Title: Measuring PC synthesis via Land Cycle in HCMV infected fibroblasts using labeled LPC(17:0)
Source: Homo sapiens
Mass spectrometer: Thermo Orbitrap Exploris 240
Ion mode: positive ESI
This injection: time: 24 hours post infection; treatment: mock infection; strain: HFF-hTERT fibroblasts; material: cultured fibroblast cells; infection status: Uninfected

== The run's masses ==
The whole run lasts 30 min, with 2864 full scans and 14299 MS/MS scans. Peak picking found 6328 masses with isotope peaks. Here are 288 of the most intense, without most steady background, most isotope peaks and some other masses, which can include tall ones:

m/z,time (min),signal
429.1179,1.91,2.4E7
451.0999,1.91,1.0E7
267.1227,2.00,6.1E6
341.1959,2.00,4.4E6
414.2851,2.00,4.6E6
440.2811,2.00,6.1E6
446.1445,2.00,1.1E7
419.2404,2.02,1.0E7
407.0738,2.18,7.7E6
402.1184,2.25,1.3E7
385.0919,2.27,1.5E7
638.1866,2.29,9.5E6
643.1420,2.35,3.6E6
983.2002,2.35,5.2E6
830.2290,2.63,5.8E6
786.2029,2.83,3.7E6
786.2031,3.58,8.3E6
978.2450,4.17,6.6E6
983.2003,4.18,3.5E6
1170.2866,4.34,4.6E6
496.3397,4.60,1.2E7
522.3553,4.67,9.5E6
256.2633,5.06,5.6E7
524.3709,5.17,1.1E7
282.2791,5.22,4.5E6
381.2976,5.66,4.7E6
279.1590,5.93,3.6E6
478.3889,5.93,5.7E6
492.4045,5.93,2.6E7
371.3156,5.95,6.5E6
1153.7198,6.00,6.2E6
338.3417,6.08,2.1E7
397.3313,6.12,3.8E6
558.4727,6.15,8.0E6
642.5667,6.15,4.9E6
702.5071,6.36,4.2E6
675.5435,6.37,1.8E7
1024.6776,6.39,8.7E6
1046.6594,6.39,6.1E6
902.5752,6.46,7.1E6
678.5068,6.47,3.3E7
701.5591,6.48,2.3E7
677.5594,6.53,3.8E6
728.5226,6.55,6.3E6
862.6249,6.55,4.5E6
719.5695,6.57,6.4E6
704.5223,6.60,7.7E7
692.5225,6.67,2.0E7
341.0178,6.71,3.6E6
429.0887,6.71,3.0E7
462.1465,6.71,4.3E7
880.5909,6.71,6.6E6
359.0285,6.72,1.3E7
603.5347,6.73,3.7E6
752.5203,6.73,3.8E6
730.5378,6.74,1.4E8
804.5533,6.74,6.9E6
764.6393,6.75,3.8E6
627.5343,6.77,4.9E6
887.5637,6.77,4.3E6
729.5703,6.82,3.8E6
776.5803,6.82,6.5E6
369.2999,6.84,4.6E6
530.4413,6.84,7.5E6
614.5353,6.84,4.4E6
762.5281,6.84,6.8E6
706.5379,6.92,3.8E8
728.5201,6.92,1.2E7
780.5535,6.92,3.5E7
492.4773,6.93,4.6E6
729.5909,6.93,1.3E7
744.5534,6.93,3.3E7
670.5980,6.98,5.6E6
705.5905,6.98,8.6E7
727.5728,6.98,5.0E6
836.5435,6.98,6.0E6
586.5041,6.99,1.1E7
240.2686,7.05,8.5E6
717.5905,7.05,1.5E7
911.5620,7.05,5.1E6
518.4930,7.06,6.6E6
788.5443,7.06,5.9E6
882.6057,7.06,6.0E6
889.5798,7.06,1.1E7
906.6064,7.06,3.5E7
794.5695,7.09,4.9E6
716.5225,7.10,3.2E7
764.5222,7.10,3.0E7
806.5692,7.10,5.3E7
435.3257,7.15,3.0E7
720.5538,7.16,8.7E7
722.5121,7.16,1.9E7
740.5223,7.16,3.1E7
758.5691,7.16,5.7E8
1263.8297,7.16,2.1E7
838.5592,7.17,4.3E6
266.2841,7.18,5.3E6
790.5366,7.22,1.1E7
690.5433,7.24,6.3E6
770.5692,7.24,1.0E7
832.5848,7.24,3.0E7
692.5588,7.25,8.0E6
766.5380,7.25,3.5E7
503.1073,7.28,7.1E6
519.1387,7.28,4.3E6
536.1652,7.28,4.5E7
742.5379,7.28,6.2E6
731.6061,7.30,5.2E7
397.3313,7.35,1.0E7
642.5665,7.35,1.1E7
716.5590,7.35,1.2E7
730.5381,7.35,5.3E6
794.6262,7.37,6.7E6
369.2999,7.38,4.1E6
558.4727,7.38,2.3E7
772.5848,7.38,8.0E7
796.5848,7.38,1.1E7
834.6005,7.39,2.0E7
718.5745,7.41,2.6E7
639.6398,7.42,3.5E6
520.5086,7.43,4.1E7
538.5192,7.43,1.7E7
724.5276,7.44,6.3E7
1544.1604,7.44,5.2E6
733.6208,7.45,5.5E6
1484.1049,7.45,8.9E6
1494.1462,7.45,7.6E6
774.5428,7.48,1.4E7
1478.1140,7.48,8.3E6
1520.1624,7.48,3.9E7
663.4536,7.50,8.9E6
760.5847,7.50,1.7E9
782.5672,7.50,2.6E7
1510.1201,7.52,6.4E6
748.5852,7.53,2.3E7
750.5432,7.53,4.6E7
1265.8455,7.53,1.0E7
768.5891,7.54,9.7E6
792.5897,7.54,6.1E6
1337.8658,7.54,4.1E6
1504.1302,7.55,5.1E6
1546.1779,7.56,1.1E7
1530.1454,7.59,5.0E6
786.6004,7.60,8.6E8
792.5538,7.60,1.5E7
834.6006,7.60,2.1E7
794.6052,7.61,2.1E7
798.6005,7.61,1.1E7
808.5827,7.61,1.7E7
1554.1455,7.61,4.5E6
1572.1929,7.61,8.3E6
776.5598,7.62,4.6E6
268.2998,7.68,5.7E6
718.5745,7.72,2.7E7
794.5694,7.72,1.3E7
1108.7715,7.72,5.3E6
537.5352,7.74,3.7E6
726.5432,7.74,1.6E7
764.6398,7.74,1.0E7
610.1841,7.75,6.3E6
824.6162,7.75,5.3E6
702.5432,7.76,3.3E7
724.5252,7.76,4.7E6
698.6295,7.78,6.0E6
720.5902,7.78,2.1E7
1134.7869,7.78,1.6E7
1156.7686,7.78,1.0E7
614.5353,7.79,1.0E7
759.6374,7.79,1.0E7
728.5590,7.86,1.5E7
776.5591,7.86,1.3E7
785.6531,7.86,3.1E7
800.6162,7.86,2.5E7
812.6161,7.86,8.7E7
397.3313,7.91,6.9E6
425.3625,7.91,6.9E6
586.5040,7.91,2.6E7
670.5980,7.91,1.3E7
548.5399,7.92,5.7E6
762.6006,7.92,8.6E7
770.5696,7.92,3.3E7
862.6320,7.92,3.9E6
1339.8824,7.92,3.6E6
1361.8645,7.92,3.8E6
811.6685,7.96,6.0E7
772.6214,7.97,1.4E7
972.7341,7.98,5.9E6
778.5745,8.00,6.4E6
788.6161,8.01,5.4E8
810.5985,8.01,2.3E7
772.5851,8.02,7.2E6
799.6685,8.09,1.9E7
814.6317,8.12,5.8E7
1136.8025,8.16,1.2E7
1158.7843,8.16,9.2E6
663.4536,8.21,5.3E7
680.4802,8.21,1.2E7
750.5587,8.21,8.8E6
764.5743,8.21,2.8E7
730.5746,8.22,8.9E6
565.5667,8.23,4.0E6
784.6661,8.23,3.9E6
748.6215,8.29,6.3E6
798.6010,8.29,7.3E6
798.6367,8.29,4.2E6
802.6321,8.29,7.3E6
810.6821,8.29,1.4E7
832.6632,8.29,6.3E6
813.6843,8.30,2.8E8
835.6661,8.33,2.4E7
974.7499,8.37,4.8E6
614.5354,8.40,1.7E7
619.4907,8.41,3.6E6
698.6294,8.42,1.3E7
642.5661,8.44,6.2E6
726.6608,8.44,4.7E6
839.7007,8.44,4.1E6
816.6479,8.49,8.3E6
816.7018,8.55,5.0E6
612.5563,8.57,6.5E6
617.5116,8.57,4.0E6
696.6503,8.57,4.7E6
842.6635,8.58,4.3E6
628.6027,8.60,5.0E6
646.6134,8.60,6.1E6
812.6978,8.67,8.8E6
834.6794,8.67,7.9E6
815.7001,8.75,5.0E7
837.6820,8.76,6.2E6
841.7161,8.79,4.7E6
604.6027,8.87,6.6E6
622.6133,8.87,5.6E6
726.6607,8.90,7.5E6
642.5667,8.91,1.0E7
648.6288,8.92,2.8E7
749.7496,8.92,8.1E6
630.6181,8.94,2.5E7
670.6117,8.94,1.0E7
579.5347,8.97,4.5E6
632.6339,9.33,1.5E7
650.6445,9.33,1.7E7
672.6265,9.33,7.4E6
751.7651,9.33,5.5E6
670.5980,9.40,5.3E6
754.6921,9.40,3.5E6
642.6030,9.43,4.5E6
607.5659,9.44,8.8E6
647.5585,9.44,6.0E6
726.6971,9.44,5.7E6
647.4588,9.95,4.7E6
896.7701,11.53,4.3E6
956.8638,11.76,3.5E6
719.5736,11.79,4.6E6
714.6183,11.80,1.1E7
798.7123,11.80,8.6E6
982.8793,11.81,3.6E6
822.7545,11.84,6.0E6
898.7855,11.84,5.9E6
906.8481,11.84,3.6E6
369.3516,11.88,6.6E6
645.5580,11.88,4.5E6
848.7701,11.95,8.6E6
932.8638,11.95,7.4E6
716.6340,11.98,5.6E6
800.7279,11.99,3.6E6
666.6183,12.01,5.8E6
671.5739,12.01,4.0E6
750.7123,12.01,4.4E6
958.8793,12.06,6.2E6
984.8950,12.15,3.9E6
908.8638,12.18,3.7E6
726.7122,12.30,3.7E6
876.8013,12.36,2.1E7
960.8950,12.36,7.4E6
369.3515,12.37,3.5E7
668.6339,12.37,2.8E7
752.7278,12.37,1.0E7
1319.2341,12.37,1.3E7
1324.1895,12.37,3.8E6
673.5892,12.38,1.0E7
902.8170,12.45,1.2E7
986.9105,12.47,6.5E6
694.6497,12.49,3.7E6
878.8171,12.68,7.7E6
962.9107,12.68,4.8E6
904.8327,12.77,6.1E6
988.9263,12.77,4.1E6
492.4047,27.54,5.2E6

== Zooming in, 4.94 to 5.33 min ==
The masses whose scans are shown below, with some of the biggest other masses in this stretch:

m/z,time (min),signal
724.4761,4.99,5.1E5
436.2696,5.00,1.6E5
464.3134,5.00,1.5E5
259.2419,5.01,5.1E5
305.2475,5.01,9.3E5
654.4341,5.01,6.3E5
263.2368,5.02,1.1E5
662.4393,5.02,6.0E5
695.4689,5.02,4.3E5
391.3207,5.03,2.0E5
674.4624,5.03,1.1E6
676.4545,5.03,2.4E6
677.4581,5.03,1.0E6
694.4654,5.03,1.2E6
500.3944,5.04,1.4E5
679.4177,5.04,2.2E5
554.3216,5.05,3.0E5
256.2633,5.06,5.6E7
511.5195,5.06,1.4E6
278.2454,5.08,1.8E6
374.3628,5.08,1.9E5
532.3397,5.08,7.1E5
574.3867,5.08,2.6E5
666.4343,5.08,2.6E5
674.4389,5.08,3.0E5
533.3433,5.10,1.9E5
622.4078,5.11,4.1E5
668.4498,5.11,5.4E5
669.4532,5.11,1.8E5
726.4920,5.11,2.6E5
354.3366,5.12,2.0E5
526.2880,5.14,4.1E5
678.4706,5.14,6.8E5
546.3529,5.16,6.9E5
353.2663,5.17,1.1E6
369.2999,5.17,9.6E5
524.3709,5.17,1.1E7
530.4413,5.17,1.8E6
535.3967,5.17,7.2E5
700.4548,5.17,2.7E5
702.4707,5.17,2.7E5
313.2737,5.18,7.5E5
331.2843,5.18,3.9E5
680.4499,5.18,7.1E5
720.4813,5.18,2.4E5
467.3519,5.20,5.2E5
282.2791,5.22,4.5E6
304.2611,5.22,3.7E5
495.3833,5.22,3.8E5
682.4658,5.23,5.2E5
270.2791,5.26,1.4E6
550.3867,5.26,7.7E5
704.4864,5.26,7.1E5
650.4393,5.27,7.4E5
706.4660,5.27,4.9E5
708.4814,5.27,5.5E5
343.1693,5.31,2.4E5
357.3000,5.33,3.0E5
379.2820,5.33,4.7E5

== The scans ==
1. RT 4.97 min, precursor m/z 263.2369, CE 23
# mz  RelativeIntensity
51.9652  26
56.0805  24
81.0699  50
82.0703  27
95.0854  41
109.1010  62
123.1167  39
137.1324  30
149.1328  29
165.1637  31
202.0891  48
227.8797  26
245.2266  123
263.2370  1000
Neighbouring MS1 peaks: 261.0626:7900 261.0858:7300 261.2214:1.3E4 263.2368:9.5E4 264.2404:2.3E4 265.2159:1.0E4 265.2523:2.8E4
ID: Ion formula C18H31O+; adduct and structure open. Possibly formed in the source. Estimated probability 1.00.
Annotated peaks: m/z 81.0699 C6H9+ loss of C12H22O | m/z 95.0854 C7H11+ loss of C11H20O | m/z 109.1010 C8H13+ loss of C10H18O | m/z 123.1167 C9H15+ loss of C9H16O | m/z 137.1324 C10H17+ loss of C8H14O | m/z 149.1328 C11H17+ loss of C7H14O | m/z 165.1637 C12H21+ loss of C6H10O | m/z 245.2266 C18H29+ loss of H2O | m/z 263.2370 C18H31O+ (precursor)

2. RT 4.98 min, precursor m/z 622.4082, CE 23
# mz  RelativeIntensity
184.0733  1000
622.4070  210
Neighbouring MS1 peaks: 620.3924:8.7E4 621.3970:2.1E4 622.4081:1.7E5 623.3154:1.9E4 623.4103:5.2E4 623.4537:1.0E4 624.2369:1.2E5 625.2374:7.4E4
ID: Tentatively the lipid PC 23:1;O (C31H60NO9P, [M+H]+). This scan alone may not settle the call. Estimated probability 0.51.
Annotated peaks: m/z 184.0733 C5H15NO4P+ | m/z 622.4070 C31H61NO9P+ (precursor)

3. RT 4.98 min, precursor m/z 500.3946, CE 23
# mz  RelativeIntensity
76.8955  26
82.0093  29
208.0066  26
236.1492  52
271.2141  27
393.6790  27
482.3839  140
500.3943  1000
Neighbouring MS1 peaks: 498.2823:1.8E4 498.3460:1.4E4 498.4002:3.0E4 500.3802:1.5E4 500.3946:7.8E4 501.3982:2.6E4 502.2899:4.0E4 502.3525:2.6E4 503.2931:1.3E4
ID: Tentative composition C28H54NO6+. This scan alone may not settle the call. Estimated probability 0.87.
Annotated peaks: m/z 236.1492 C10H22NO5+ | m/z 482.3839 C28H52NO5+ loss of H2O | m/z 500.3943 C28H54NO6+ (precursor)

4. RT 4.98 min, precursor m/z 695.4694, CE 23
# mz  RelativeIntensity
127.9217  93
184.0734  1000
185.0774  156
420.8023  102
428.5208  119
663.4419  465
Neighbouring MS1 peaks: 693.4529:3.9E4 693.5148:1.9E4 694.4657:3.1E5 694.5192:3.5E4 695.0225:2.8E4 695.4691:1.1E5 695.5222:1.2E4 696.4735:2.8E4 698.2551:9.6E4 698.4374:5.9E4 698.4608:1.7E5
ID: Tentative composition C35H69NO10P+. The selected precursor is its M+1 isotope peak. Estimated probability 0.81.

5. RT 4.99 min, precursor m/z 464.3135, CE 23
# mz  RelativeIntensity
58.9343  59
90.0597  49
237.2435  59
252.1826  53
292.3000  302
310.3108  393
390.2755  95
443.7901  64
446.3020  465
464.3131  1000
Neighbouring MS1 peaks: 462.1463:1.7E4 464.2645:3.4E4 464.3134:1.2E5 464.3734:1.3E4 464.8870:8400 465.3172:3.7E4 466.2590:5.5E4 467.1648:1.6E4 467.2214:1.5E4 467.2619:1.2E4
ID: Lipid LPE O-18:2 (C23H46NO6P, [M+H]+); chains and positions are not fixed. Estimated probability 0.93.
Annotated peaks: m/z 292.3000 C20H38N+ loss of C3H9O6P | m/z 310.3108 C20H40NO+ loss of C3H7O5P | m/z 390.2755 C20H41NO4P+ loss of C3H6O2 | m/z 446.3020 C23H45NO5P+ loss of H2O | m/z 464.3131 C23H47NO6P+ (precursor)

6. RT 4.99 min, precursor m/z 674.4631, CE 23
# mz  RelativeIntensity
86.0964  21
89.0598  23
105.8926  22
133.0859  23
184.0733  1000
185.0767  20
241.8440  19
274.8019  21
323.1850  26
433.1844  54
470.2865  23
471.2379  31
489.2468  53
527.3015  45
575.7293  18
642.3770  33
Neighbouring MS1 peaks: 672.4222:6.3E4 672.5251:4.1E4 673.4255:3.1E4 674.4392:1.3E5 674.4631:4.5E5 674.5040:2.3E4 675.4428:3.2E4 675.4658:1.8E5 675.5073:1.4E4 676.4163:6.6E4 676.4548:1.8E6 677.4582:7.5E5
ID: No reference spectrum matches. Formula candidates: C39H64NO8+ 0.52. If C39H64NO8+: fragments: 489.2468 C27H37O8+, 433.1844 C23H29O8+.

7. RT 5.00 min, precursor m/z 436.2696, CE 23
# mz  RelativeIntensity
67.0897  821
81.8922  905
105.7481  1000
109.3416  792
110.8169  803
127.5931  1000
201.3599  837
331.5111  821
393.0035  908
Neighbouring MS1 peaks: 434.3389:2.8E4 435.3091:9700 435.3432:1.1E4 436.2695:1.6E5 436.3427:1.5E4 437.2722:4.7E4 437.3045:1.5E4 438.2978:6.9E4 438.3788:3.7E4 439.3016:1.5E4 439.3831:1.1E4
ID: Tentative composition C24H38NO6+. This scan alone may not settle the call. Much of the strong signal is not assigned to this ion.

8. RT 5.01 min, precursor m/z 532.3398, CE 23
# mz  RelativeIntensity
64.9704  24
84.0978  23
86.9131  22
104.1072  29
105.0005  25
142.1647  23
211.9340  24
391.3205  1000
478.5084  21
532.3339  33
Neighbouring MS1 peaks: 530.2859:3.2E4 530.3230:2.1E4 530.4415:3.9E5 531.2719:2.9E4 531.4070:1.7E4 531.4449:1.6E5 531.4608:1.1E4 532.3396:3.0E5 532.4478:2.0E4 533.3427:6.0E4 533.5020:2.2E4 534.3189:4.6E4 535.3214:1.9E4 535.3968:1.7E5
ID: Level 3: LPE 22:3 | C27H50NO7P | [M+H]+.
Annotated peaks: m/z 391.3205 C25H43O3+ loss of C2H8NO4P | m/z 532.3339 C27H51NO7P+ (precursor)

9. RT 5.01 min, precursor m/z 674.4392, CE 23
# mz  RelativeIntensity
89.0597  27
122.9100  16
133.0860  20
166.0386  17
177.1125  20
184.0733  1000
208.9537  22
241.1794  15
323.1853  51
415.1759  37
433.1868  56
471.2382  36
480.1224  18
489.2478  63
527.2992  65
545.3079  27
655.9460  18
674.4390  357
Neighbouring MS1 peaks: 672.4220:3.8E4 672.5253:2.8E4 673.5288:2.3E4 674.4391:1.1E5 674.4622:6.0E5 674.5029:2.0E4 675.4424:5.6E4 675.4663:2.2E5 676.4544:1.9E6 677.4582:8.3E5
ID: Tentatively the lipid PS 29:1 (C35H66NO10P, [M+H-H2O]+). This scan alone may not settle the call. Estimated probability 0.65. The spectrum may be mixed.
Annotated peaks: m/z 184.0733 C5H15NO4P+ | m/z 323.1853 C18H27O5+ | m/z 674.4390 C35H65NO9P+ (precursor)

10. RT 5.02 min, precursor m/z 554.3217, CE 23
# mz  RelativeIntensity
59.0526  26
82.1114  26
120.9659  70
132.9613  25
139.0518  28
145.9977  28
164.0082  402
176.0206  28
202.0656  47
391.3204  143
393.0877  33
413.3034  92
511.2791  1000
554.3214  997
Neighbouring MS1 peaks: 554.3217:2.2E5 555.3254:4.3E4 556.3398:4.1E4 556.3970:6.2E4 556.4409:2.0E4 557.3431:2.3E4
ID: Comes out with scan 8, and together they fit one molecule, C27H50NO7P, as [M+H]+ there and [M+Na]+ here. Likely the lipid PE O-22:3 (C27H50NO7P, [M+Na]+). Estimated probability 0.88.
Annotated peaks: m/z 164.0082 C2H8NNaO4P+ | m/z 202.0656 C15H8N+ | m/z 391.3204 C25H43O3+ loss of C2H7NNaO4P | m/z 511.2791 C25H45NaO7P+ loss of C2H5N | m/z 554.3214 C27H50NNaO7P+ (precursor)

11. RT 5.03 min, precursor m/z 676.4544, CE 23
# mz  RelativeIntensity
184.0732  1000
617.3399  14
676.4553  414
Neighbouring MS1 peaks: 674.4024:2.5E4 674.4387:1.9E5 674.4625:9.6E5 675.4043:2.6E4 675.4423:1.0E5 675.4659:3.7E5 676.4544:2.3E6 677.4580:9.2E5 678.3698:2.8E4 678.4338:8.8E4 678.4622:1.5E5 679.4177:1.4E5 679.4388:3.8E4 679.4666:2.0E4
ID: Tentative composition C35H67NO9P+.
Annotated peaks: m/z 184.0732 C5H15NO4P+ | m/z 676.4553 C35H67NO9P+ (precursor)

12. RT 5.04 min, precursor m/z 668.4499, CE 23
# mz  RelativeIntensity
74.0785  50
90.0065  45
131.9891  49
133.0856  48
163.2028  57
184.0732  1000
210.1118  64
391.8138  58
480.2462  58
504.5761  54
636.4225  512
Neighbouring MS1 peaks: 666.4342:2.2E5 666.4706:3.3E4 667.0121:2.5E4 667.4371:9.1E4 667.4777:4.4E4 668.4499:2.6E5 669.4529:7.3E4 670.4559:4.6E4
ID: Tentative composition C33H67NO10P+. This ion alone may not settle the call. Estimated probability 0.60.
Annotated peaks: m/z 133.0856 C6H13O3+ | m/z 184.0732 C5H15NO4P+ | m/z 210.1118 C11H16NO3+ | m/z 636.4225 C32H63NO9P+ loss of CH4O

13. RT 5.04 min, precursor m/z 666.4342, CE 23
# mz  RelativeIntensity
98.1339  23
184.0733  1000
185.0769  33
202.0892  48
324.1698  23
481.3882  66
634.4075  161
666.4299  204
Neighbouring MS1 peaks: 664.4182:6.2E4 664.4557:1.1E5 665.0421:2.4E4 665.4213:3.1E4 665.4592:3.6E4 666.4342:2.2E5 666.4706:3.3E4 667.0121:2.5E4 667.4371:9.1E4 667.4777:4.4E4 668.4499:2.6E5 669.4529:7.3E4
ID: Ion C33H65NO10P+, likely [M+H]+ of C33H64NO10P; structure open. Estimated probability 0.85. Likely class: Glycerophospholipids.
Annotated peaks: m/z 184.0733 C5H15NO4P+ | m/z 481.3882 C29H53O5+ loss of C4H12NO5P | m/z 634.4075 C32H61NO9P+ loss of CH4O | m/z 666.4299 C33H65NO10P+ (precursor)

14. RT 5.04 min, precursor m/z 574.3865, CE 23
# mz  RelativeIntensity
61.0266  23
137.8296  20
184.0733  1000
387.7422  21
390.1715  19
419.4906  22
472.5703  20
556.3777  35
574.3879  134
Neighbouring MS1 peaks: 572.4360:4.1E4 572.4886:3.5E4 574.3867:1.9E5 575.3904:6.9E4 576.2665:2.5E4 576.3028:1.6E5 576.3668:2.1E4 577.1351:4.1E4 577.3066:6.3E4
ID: Tentative composition C30H57NO7P+. Estimated probability 0.85. Likely class: Glycerophospholipids.
Annotated peaks: m/z 184.0733 C5H15NO4P+ | m/z 574.3879 C30H57NO7P+ (precursor)

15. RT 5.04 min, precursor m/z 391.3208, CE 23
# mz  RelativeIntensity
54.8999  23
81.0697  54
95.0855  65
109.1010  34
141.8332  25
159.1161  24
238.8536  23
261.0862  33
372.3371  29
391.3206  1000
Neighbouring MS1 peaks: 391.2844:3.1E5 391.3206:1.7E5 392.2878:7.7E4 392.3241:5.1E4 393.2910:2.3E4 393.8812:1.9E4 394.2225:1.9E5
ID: Tentative composition C25H43O3+. Estimated probability 0.51. The spectrum may be mixed.
Annotated peaks: m/z 81.0697 C6H9+ | m/z 95.0855 C7H11+ | m/z 109.1010 C8H13+ | m/z 159.1161 C12H15+ | m/z 391.3206 C25H43O3+ (precursor)
Candidates for C25H42O3 [M+H]+, with the chance of each: CC(C)CC(C)C1CCC2C3CC(=O)C4CC(O)C(O)CC4(C)C3CCC12C (21%) | CCC1C(=O)C2C3CCC(C(C)CCO)C3(C)CCC2C2(C)CCC(O)CC12 (6%) | CCCCC(C)C1CCC2C3CC(=O)C4CC(O)C(O)CC4(C)C3CCC12C (3%) | none of these (70%)

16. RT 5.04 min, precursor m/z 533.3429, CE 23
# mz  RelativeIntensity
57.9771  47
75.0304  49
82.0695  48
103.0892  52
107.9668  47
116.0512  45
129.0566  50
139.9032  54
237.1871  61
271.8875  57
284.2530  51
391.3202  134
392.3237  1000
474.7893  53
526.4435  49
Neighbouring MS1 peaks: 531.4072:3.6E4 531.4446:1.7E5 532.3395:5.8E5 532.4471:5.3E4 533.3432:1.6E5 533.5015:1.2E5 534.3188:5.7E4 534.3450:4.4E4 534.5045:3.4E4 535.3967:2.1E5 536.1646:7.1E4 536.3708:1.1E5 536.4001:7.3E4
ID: Tentative composition C27H51NO7P+. The selected precursor is its M+1 isotope peak.

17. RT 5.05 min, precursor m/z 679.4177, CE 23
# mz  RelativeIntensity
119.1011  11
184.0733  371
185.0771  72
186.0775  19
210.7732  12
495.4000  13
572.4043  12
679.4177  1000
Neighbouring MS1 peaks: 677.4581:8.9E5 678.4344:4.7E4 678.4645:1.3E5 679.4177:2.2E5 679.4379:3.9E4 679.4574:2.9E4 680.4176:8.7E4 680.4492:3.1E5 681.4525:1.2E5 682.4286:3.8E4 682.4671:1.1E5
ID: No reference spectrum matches. No formula scored well.

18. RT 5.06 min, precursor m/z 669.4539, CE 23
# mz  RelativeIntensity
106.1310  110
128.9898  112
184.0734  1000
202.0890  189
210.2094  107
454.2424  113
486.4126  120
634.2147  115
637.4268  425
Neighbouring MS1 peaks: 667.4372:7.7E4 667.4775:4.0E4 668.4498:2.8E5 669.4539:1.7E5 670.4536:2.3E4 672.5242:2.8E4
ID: Tentative composition C33H67NO10P+. The selected precursor is its M+1 isotope peak.

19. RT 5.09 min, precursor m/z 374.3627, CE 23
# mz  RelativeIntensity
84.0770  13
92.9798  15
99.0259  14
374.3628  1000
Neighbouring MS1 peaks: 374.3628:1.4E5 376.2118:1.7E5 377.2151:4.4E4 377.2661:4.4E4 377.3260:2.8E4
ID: Tentative composition C22H48NO3+. This scan alone may not settle the call.

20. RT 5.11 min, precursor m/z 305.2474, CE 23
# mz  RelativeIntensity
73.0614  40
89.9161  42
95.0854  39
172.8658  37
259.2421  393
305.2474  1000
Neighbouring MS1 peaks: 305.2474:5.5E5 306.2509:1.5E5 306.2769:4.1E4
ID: Ion C20H33O2+, likely [M+H]+ of C20H32O2; structure open. Estimated probability 0.82. Likely class: Prenol lipids.
Annotated peaks: m/z 95.0854 C7H11+ | m/z 259.2421 C19H31+ loss of CH2O2 | m/z 305.2474 C20H33O2+ (precursor)
Candidates for C20H32O2 [M+H]+, with the chance of each: 8-Abietenic acid, CC(C)C1CCC2=C(CCC3C(C)(C(=O)O)CCCC23C)C1 (27%) | 8(14)-Abietenic acid, CC(C)C1C=C2CCC3C(C)(C(=O)O)CCCC3(C)C2CC1 (12%) | CCC1(C)CCC2(C)C(CCC3C4(C)CCCC32OC4=O)C1 (10%) | none of these (51%)

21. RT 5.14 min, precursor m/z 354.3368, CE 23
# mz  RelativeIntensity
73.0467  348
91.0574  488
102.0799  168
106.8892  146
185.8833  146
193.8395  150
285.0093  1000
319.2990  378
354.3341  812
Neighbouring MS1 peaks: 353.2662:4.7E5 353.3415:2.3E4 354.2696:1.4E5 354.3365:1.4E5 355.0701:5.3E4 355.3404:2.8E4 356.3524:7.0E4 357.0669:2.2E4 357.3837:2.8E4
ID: Likely siloxane background ion. Estimated probability 0.95.

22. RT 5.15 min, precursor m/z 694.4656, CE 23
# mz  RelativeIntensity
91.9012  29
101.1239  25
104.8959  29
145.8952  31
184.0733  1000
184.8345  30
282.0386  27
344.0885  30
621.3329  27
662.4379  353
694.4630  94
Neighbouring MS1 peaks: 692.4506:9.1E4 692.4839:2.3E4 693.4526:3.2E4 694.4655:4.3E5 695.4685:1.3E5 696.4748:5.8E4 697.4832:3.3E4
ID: Tentative composition C35H69NO10P+. Estimated probability 0.63.
Annotated peaks: m/z 184.0733 C5H15NO4P+ | m/z 662.4379 C34H65NO9P+ loss of CH4O | m/z 694.4630 C35H69NO10P+ (precursor)

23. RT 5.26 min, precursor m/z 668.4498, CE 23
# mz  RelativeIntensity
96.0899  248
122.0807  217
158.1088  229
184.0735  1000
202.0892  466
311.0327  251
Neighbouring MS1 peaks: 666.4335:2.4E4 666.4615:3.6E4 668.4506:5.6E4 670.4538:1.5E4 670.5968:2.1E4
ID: Ion formula C33H67NO10P+; adduct and structure open. This ion alone may not settle the call. Estimated probability 0.95.
Annotated peaks: m/z 122.0807 C4H12NO3+ | m/z 184.0735 C5H15NO4P+

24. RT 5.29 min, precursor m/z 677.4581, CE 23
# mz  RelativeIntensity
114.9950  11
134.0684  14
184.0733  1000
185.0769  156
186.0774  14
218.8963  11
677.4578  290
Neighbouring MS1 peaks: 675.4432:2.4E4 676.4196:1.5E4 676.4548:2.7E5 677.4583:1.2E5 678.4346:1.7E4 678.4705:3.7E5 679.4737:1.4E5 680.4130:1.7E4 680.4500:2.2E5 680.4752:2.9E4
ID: Ion formula C35H67NO9P+; adduct and structure open. Estimated probability 0.96. Likely class: Glycerophospholipids. The selected precursor is its M+1 isotope peak.

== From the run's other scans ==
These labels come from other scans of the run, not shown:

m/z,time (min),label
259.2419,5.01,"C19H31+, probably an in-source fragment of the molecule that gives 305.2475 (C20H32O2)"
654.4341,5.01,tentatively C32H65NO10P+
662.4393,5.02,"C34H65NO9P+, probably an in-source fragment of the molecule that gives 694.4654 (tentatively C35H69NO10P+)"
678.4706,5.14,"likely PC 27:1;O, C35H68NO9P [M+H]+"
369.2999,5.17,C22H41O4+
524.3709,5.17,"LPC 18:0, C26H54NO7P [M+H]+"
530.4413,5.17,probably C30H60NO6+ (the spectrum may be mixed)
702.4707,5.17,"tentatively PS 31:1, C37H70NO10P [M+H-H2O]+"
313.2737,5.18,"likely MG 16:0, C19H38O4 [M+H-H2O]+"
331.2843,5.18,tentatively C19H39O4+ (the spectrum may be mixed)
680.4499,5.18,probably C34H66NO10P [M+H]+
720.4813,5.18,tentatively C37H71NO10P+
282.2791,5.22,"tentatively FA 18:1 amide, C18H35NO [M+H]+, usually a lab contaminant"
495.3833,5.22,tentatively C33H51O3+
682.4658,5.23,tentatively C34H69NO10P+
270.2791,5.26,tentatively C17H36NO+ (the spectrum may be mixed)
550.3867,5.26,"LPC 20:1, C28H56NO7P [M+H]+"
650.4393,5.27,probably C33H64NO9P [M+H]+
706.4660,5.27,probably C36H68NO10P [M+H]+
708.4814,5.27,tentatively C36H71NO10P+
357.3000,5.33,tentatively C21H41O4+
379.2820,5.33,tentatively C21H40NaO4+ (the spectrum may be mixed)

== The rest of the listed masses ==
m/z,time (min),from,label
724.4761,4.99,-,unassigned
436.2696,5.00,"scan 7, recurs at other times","tentatively C24H38NO6+ (the spectrum may be mixed) (perhaps background, or a peak's tail)"
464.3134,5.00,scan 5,"LPE O-18:2, C23H46NO6P [M+H]+"
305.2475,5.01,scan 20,probably C20H32O2 [M+H]+
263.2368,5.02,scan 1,C18H31O+
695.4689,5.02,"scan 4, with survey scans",probably an isotope peak of 694.4654
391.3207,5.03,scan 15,tentatively C25H43O3+ (the spectrum may be mixed)
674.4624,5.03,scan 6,unassigned
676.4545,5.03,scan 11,tentatively C35H67NO9P+
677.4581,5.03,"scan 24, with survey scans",probably an isotope peak of 676.4545
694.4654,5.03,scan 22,tentatively C35H69NO10P+
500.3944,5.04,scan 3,tentatively C28H54NO6+
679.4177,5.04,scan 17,unassigned
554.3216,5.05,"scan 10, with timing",probably [M+Na]+ of the molecule that gives 532.3397 (LPE 22:3)
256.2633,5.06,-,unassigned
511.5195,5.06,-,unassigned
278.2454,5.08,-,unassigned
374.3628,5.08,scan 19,tentatively C22H48NO3+
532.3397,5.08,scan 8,"LPE 22:3, C27H50NO7P [M+H]+"
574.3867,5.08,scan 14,tentatively C30H57NO7P+
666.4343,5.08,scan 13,probably C33H64NO10P [M+H]+
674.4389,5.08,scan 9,"tentatively PS 29:1, C35H66NO10P [M+H-H2O]+ (the spectrum may be mixed)"
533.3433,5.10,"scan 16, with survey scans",probably an isotope peak of 532.3397
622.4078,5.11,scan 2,"tentatively PC 23:1;O, C31H60NO9P [M+H]+"
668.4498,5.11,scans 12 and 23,tentatively C33H67NO10P+
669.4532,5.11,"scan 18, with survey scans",probably an isotope peak of 668.4498
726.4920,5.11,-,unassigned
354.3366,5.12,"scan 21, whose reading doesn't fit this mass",unassigned
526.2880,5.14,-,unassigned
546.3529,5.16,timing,probably [M+Na]+ of the molecule that gives 524.3709 (LPC 18:0)
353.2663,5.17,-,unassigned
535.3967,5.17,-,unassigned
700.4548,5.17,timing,probably [M+Na]+ of the molecule that gives 678.4706 (likely PC 27:1;O)
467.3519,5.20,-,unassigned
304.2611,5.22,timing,"probably [M+Na]+ of the molecule that gives 282.2791 (tentatively FA 18:1 amide), usually a lab contaminant"
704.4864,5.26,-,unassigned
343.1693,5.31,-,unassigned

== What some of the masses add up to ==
- At 5.01 min, 2 masses probably come from one molecule, C20H32O2: 305.2475 [M+H]+ and 259.2419 fragment.
- At 5.08 min, 2 masses probably come from one molecule, LPE 22:3 (C27H50NO7P): 532.3397 [M+H]+ and 554.3216 [M+Na]+.
- At 5.14 min, 2 masses probably come from one molecule, likely PC 27:1;O (C35H68NO9P): 678.4706 [M+H]+ and 700.4548 [M+Na]+.
- At 5.17 min, 2 masses probably come from one molecule, LPC 18:0 (C26H54NO7P): 524.3709 [M+H]+ and 546.3529 [M+Na]+.
- At 5.22 min, 2 masses probably come from one molecule, tentatively FA 18:1 amide (C18H35NO), usually a lab contaminant: 282.2791 [M+H]+ and 304.2611 [M+Na]+.